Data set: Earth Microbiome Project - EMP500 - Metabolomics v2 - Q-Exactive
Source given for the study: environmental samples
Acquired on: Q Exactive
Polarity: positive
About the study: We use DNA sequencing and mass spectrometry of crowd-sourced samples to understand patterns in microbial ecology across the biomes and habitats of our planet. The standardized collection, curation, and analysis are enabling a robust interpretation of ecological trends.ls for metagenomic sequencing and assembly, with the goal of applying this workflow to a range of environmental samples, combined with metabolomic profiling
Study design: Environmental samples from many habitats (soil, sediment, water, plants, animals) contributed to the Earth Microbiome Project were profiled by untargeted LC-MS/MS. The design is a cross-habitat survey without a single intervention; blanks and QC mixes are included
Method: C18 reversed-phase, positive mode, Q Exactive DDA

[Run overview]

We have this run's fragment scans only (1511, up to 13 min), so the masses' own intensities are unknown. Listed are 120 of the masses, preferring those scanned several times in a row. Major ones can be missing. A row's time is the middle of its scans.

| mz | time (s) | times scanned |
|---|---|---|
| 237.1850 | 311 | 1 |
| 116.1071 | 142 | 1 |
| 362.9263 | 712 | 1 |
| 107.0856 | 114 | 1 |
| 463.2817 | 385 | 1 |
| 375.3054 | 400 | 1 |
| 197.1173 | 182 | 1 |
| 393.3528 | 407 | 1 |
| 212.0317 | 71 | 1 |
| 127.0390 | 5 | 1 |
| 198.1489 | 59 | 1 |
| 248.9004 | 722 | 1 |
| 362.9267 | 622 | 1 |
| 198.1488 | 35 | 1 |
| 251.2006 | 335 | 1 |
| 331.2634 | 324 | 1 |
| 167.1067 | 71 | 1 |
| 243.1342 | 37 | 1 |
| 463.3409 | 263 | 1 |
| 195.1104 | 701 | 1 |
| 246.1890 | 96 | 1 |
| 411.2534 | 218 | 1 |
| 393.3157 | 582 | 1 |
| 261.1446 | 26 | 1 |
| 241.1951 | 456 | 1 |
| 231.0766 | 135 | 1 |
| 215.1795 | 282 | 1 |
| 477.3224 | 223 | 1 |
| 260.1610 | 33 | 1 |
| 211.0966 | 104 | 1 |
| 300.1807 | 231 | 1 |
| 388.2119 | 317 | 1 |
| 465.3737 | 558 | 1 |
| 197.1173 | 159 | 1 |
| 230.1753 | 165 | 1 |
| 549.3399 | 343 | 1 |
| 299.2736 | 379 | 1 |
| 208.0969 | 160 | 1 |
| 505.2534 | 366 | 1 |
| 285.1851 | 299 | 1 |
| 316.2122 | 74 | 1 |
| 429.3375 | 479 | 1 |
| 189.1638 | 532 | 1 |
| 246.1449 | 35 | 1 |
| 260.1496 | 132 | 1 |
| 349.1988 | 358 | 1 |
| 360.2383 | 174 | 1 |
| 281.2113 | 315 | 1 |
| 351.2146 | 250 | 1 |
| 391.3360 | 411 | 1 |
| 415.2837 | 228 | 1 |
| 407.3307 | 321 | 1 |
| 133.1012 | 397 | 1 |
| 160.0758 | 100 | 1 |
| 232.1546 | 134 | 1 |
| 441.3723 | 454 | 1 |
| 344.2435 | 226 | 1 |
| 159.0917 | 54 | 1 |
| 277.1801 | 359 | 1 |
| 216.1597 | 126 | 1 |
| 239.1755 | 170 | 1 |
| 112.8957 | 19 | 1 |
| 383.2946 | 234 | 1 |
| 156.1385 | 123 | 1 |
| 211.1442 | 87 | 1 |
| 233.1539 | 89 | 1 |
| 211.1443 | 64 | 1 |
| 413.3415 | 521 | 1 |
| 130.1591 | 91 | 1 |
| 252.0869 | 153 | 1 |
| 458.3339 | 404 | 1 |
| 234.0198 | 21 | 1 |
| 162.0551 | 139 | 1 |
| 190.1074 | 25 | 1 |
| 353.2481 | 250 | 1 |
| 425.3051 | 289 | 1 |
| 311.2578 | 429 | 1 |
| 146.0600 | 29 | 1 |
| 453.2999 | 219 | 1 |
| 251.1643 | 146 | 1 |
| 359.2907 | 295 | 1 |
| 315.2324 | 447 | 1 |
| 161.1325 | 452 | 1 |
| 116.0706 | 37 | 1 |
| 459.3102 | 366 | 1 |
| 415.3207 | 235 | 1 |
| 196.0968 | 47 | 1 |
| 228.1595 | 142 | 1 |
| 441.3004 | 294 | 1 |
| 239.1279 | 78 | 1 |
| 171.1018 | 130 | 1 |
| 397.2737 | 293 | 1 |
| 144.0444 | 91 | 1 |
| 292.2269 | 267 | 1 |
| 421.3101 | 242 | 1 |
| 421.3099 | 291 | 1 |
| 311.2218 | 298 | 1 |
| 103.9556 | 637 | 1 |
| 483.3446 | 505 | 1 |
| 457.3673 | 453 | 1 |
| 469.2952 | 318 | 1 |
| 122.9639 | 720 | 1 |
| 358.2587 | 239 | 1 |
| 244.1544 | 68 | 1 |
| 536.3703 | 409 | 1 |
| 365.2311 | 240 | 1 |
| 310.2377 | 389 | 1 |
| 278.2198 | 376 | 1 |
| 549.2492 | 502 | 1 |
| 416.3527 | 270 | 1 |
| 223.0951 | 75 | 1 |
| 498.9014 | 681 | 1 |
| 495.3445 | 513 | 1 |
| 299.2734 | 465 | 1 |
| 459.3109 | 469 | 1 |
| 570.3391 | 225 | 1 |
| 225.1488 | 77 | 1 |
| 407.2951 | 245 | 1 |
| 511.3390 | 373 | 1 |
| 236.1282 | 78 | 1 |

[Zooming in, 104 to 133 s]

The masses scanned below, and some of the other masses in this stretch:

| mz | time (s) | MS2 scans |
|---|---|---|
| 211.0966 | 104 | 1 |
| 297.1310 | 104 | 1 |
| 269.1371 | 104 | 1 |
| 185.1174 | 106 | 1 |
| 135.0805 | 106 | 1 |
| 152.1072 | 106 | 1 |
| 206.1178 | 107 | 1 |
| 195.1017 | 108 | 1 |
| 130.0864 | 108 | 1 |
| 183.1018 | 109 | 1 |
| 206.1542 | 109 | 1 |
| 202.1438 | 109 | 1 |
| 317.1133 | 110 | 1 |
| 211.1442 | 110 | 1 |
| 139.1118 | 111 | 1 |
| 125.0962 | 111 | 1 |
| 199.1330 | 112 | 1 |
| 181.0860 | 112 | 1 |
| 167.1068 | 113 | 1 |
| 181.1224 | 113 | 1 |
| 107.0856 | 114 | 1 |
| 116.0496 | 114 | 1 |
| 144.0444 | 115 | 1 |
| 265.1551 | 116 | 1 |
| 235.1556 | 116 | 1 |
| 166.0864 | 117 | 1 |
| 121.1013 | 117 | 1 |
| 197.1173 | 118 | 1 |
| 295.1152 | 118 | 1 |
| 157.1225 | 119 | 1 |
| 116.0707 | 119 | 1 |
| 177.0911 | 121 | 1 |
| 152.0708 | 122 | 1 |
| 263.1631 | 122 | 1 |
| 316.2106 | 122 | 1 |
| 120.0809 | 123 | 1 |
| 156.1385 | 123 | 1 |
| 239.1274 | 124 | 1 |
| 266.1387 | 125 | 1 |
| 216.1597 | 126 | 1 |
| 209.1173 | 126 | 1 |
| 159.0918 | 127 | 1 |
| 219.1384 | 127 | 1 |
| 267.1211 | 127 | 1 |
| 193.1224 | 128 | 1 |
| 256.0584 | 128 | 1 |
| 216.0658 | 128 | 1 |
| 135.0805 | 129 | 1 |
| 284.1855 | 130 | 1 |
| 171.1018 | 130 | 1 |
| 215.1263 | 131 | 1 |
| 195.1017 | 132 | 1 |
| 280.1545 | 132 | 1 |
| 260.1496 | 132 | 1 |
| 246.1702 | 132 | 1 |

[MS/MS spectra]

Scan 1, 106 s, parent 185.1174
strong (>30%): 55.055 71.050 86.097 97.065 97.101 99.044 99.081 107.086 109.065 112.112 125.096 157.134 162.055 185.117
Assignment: Losses from the precursor: C2H4O2 to 125.096. Small ions: 125.096 C8H13O+, 112.112 C7H14N+, 109.065 C7H9O+, 107.086 C8H11+, 99.081 C6H11O+, 99.044 C5H7O2+, 97.101 C7H13+, 97.065 C6H9O+, 71.050 C4H7O+. Formula: undetermined. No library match.

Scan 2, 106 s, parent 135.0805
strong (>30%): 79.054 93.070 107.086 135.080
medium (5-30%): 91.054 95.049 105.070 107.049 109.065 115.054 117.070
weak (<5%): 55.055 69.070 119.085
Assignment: Ion formula C9H11O+; adduct and structure open.
Peak assignments:
- 55.055: C4H7+
- 69.070: C5H9+
- 79.054: C6H7+
- 91.054: C7H7+
- 93.070: C7H9+
- 95.049: C6H7O+
- 105.070: C8H9+
- 107.049: C7H7O+
- 107.086: C8H11+
- 109.065: C7H9O+
- 117.070: C9H9+
- 135.080: C9H11O+ precursor

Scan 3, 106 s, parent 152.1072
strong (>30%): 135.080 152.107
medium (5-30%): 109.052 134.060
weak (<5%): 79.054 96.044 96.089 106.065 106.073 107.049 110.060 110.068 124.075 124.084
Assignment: Ion formula C9H14NO+; adduct and structure open.
Peak assignments:
- 96.044: C5H6NO+
- 107.049: C7H7O+
- 110.060: C6H8NO+
- 124.075: C7H10NO+
- 135.080: C9H11O+
- 152.107: C9H14NO+ precursor

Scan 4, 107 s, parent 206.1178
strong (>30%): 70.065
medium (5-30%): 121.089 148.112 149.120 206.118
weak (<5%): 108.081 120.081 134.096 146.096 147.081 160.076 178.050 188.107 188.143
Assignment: C12H16NO2+; most likely C12H15NO2 as [M+H]+. No structure assigned.
Peak assignments:
- 70.065: C4H8N+
- 134.096: C9H12N+
- 148.112: C10H14N+
- 206.118: C12H16NO2+ precursor

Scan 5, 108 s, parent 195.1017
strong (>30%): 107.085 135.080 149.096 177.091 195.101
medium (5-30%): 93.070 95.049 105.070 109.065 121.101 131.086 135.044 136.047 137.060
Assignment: Ion formula C11H15O3+; adduct and structure open.
Peak assignments:
- 93.070: C7H9+
- 95.049: C6H7O+
- 105.070: C8H9+
- 107.085: C8H11+
- 109.065: C7H9O+
- 135.044: C8H7O2+
- 135.080: C9H11O+
- 137.060: C8H9O2+
- 149.096: C10H13O+
- 177.091: C11H13O2+
- 195.101: C11H15O3+ precursor

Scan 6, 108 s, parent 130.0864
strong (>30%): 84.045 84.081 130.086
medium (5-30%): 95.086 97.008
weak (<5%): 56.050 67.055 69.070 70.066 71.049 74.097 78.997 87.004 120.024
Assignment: Tentative: Pipecolic acid (C6H11NO2, [M+H]+), O=C(O)C1CCCCN1, or a close isomer. The isomer cycloleucine (NC1(C(=O)O)CCCC1) fits about as well.
Peak assignments:
- 56.050: C3H6N+
- 74.097: C4H12N+
- 84.045: C4H6NO+
- 84.081: C5H10N+
- 130.086: C6H12NO2+ precursor

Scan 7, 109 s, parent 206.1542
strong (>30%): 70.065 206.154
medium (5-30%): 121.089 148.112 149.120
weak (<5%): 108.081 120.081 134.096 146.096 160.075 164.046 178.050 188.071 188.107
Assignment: C13H20NO+; most likely C13H19NO as [M+H]+. No structure assigned.
Ranked candidates for C13H19NO [M+H]+:
- CC(=O)CC(C)NCCc1ccccc1: 0.15
- 3-(4-propan-2-ylphenoxy)pyrrolidine, CC(C)c1ccc(OC2CCNC2)cc1: 0.08
- none of these: 0.77
Peak assignments:
- 70.065: C4H8N+
- 148.112: C10H14N+
- 206.154: C13H20NO+ precursor

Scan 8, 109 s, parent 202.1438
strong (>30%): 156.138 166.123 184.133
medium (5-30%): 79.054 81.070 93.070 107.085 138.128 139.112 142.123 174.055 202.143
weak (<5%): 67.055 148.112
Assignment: C10H20NO3+; most likely C10H19NO3 as [M+H]+. No structure assigned.
Ranked candidates for C10H19NO3 [M+H]+:
- 10-amino-9-oxodecanoic acid, NCC(=O)CCCCCCCC(=O)O: 0.10
- none of these: 0.90
Peak assignments:
- 67.055: C5H7+
- 79.054: C6H7+
- 81.070: C6H9+
- 93.070: C7H9+
- 107.085: C8H11+
- 138.128: C9H16N+
- 139.112: C9H15O+
- 142.123: C8H16NO+
- 148.112: C10H14N+
- 156.138: C9H18NO+
- 166.123: C10H16NO+
- 184.133: C10H18NO2+
- 202.143: C10H20NO3+ precursor

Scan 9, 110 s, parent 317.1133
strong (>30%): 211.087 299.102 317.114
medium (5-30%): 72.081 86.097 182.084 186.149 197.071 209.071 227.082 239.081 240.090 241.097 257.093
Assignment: C16H17N2O5+; most likely C16H16N2O5 as [M+H]+. No structure assigned. Class: Harmala alkaloids.
Peak assignments:
- 72.081: C4H10N+
- 197.071: C12H9N2O+
- 209.071: C13H9N2O+
- 211.087: C13H11N2O+
- 227.082: C13H11N2O2+
- 239.081: C14H11N2O2+
- 241.097: C14H13N2O2+
- 257.093: C14H13N2O3+
- 299.102: C16H15N2O4+
- 317.114: C16H17N2O5+ precursor

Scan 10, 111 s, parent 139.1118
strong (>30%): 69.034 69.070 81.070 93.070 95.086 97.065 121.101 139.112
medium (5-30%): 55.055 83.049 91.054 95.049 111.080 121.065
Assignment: Ion formula C9H15O+; adduct and structure open.
Peak assignments:
- 55.055: C4H7+
- 69.034: C4H5O+
- 69.070: C5H9+
- 81.070: C6H9+
- 83.049: C5H7O+
- 91.054: C7H7+
- 93.070: C7H9+
- 95.049: C6H7O+
- 95.086: C7H11+
- 97.065: C6H9O+
- 111.080: C7H11O+
- 139.112: C9H15O+ precursor

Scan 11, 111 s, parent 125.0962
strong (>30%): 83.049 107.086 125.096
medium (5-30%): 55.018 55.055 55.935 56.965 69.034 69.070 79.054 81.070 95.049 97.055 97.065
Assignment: Ion formula C8H13O+; adduct and structure open.
Peak assignments:
- 55.018: C3H3O+
- 55.055: C4H7+
- 69.034: C4H5O+
- 69.070: C5H9+
- 79.054: C6H7+
- 81.070: C6H9+
- 83.049: C5H7O+
- 95.049: C6H7O+
- 97.065: C6H9O+
- 107.086: C8H11+
- 125.096: C8H13O+ precursor

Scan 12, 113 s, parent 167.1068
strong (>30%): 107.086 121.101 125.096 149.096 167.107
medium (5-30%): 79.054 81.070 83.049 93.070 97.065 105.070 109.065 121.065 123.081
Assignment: Ion formula C10H15O2+; adduct and structure open.
Peak assignments:
- 79.054: C6H7+
- 81.070: C6H9+
- 83.049: C5H7O+
- 93.070: C7H9+
- 97.065: C6H9O+
- 105.070: C8H9+
- 107.086: C8H11+
- 109.065: C7H9O+
- 121.065: C8H9O+
- 123.081: C8H11O+
- 125.096: C8H13O+
- 149.096: C10H13O+
- 167.107: C10H15O2+ precursor

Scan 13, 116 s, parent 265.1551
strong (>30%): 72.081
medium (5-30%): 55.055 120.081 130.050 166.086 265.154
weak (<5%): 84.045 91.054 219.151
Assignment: Valylphenylalanine, C14H20N2O3, [M+H]+, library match (level 2). SMILES CC(C)C(N)C(=O)NC(Cc1ccccc1)C(=O)O. (Carboxylic acids and derivatives).
Peak assignments:
- 55.055: C4H7+
- 72.081: C4H10N+ valine immonium
- 120.081: C8H10N+ phenylalanine immonium
- 166.086: C9H12NO2+
- 265.154: C14H21N2O3+ precursor

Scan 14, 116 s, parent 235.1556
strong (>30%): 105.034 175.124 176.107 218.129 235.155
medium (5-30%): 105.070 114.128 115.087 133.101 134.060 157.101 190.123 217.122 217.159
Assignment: Ion formula C12H19N4O+; adduct and structure open.
Peak assignments:
- 105.034: C7H5O+
- 105.070: C8H9+
- 114.128: C7H16N+
- 115.087: C5H11N2O+
- 134.060: C8H8NO+
- 175.124: C11H15N2+
- 176.107: C11H14NO+
- 218.129: C12H16N3O+
- 235.155: C12H19N4O+ precursor

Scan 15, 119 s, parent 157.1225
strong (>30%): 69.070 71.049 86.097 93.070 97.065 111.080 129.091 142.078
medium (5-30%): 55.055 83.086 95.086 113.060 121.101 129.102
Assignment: Losses from the precursor: C2H4 to 129.091, C2H6O to 111.080. Small ions: 129.102 C6H13N2O+, 129.091 C7H13O2+, 113.060 C6H9O2+, 111.080 C7H11O+, 97.065 C6H9O+, 95.086 C7H11+, 86.097 C5H12N+, 83.086 C6H11+, 71.049 C4H7O+, 69.070 C5H9+. Possible markers: 86.097 (leucine or isoleucine immonium). Formula: undetermined. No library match.

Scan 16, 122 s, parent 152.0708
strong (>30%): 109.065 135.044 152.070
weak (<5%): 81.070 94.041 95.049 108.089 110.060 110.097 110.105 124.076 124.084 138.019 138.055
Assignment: Ion formula C8H10NO2+; adduct and structure open.
Peak assignments:
- 109.065: C7H9O+
- 135.044: C8H7O2+
- 152.070: C8H10NO2+ precursor

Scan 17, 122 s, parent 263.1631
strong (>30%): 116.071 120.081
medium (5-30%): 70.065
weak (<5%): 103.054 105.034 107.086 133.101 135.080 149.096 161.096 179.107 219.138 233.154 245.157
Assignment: Small ions: 70.065 C4H8N+. Formula: undetermined. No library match.

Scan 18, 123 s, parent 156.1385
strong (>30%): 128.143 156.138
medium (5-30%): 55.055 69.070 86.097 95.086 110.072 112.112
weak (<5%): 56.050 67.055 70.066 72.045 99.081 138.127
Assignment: C9H18NO+; most likely C9H17NO as [M+H]+. No structure assigned.
Peak assignments:
- 55.055: C4H7+
- 56.050: C3H6N+
- 69.070: C5H9+
- 86.097: C5H12N+
- 95.086: C7H11+
- 112.112: C7H14N+
- 128.143: C8H18N+
- 138.127: C9H16N+
- 156.138: C9H18NO+ precursor

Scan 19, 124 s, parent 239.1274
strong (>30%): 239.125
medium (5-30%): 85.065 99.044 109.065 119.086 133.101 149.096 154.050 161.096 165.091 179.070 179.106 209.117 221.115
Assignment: Losses from the precursor: CH2O to 209.117, C2H4O2 to 179.106. Small ions: 149.096 C10H13O+, 119.086 C9H11+, 109.065 C7H9O+, 99.044 C5H7O2+, 85.065 C5H9O+. Formula: undetermined. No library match.

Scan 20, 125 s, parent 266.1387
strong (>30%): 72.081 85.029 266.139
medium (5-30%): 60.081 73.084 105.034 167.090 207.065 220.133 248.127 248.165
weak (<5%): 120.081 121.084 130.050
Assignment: Ion formula C14H20NO4+; adduct and structure open.
Peak assignments:
- 60.081: C3H10N+
- 72.081: C4H10N+
- 85.029: C4H5O2+
- 105.034: C7H5O+
- 120.081: C8H10N+
- 207.065: C11H11O4+
- 220.133: C13H18NO2+
- 266.139: C14H20NO4+ precursor

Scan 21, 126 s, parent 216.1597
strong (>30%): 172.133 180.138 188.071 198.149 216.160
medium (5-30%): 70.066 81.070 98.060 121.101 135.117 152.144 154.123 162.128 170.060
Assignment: C11H22NO3+; most likely C11H21NO3 as [M+H]+. No structure assigned.
Peak assignments:
- 70.066: C4H8N+
- 81.070: C6H9+
- 98.060: C5H8NO+
- 152.144: C10H18N+
- 154.123: C9H16NO+
- 162.128: C11H16N+
- 172.133: C9H18NO2+
- 180.138: C11H18NO+
- 198.149: C11H20NO2+
- 216.160: C11H22NO3+ precursor

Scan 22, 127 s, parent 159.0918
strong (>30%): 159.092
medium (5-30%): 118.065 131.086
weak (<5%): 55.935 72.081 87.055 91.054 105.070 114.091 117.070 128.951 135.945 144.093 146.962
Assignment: Ion formula C10H11N2+; adduct and structure open.

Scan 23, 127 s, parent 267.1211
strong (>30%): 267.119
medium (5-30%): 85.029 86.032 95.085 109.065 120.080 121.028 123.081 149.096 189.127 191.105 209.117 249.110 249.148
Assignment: Losses from the precursor: H2O to 249.110. Small ions: 149.096 C10H13O+, 123.081 C8H11O+, 120.080 C8H10N+, 109.065 C7H9O+, 95.085 C7H11+, 85.029 C4H5O2+. Possible markers: 120.080 (phenylalanine immonium). Formula: undetermined. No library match.

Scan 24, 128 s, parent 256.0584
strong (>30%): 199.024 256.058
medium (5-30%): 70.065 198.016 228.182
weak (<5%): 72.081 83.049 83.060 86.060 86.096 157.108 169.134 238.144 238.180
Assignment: Best ion formula, uncertain: C12H11NNaO4+. Another ion of the same compound would help confirm this.
Peak assignments:
- 70.065: C4H8N+
- 83.049: C5H7O+
- 86.060: C4H8NO+
- 198.016: C9H5NNaO3+
- 199.024: C9H6NNaO3+•
- 256.058: C12H11NNaO4+ precursor

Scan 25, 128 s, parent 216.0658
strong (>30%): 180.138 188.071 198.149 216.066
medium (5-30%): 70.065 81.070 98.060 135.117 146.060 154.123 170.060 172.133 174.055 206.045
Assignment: Best ion formula, uncertain: C12H10NO3+.

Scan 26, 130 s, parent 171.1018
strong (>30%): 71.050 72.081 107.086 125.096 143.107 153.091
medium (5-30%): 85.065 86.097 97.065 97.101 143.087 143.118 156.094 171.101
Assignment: Losses from the precursor: H2O to 153.091, CO to 143.107, CH2O2 to 125.096, CH2O2 + H2O to 107.086. Small ions: 143.107 C8H15O2+, 125.096 C8H13O+, 107.086 C8H11+, 97.101 C7H13+, 97.065 C6H9O+, 85.065 C5H9O+, 71.050 C4H7O+. Formula: undetermined. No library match.

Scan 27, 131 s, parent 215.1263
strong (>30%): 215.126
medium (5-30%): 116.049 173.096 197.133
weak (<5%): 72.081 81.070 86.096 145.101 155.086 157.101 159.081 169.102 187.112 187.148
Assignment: Small ions: 86.096 C5H12N+, 81.070 C6H9+, 72.081 C4H10N+. Possible markers: 86.096 (leucine or isoleucine immonium). Formula: undetermined. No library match.

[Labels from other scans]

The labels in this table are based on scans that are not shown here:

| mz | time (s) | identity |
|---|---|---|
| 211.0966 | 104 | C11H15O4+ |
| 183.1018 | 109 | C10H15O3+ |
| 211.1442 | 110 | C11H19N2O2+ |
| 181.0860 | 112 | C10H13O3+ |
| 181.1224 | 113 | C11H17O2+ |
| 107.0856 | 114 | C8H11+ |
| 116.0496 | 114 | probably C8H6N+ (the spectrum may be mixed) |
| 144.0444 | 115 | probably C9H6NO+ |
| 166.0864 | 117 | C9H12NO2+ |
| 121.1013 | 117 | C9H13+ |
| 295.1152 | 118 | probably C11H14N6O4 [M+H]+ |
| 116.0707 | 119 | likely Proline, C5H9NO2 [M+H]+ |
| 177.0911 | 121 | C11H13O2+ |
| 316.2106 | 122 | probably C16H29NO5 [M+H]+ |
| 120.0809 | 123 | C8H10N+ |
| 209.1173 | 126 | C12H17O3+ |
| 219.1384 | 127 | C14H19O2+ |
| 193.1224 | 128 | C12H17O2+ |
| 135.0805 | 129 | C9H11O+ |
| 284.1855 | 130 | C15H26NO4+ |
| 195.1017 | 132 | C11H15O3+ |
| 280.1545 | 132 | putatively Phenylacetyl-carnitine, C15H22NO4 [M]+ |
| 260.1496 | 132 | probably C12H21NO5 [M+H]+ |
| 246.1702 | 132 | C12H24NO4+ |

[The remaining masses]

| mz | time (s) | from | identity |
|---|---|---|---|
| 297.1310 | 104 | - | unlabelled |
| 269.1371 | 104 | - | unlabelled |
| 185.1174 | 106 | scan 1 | unlabelled |
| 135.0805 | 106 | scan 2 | C9H11O+ |
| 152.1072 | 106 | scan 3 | C9H14NO+ |
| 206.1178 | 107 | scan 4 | probably C12H15NO2 [M+H]+ |
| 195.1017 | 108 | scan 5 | C11H15O3+ |
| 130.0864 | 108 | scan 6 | tentatively Pipecolic acid or an isomer, C6H11NO2 [M+H]+ |
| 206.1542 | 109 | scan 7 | probably C13H19NO [M+H]+ |
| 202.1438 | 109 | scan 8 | probably C10H19NO3 [M+H]+ |
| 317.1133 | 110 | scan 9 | probably C16H16N2O5 [M+H]+ |
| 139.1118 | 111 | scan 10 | C9H15O+ |
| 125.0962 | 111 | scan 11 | C8H13O+ |
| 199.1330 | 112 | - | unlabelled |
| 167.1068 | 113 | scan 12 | C10H15O2+ |
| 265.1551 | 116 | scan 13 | putatively Valylphenylalanine, C14H20N2O3 [M+H]+ |
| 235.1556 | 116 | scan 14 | C12H19N4O+ |
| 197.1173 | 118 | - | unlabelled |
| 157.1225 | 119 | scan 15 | unlabelled |
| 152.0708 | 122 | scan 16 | C8H10NO2+ |
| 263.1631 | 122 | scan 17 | unlabelled |
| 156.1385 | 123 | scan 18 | probably C9H17NO [M+H]+ |
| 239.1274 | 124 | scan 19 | unlabelled |
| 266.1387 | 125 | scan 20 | C14H20NO4+ |
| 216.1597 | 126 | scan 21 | probably C11H21NO3 [M+H]+ |
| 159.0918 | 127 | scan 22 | probably C10H11N2+ |
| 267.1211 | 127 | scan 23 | unlabelled |
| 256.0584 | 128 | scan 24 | tentatively C12H11NNaO4+ |
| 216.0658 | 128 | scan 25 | tentatively C12H10NO3+ |
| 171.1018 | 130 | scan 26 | unlabelled |
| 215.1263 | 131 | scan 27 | unlabelled |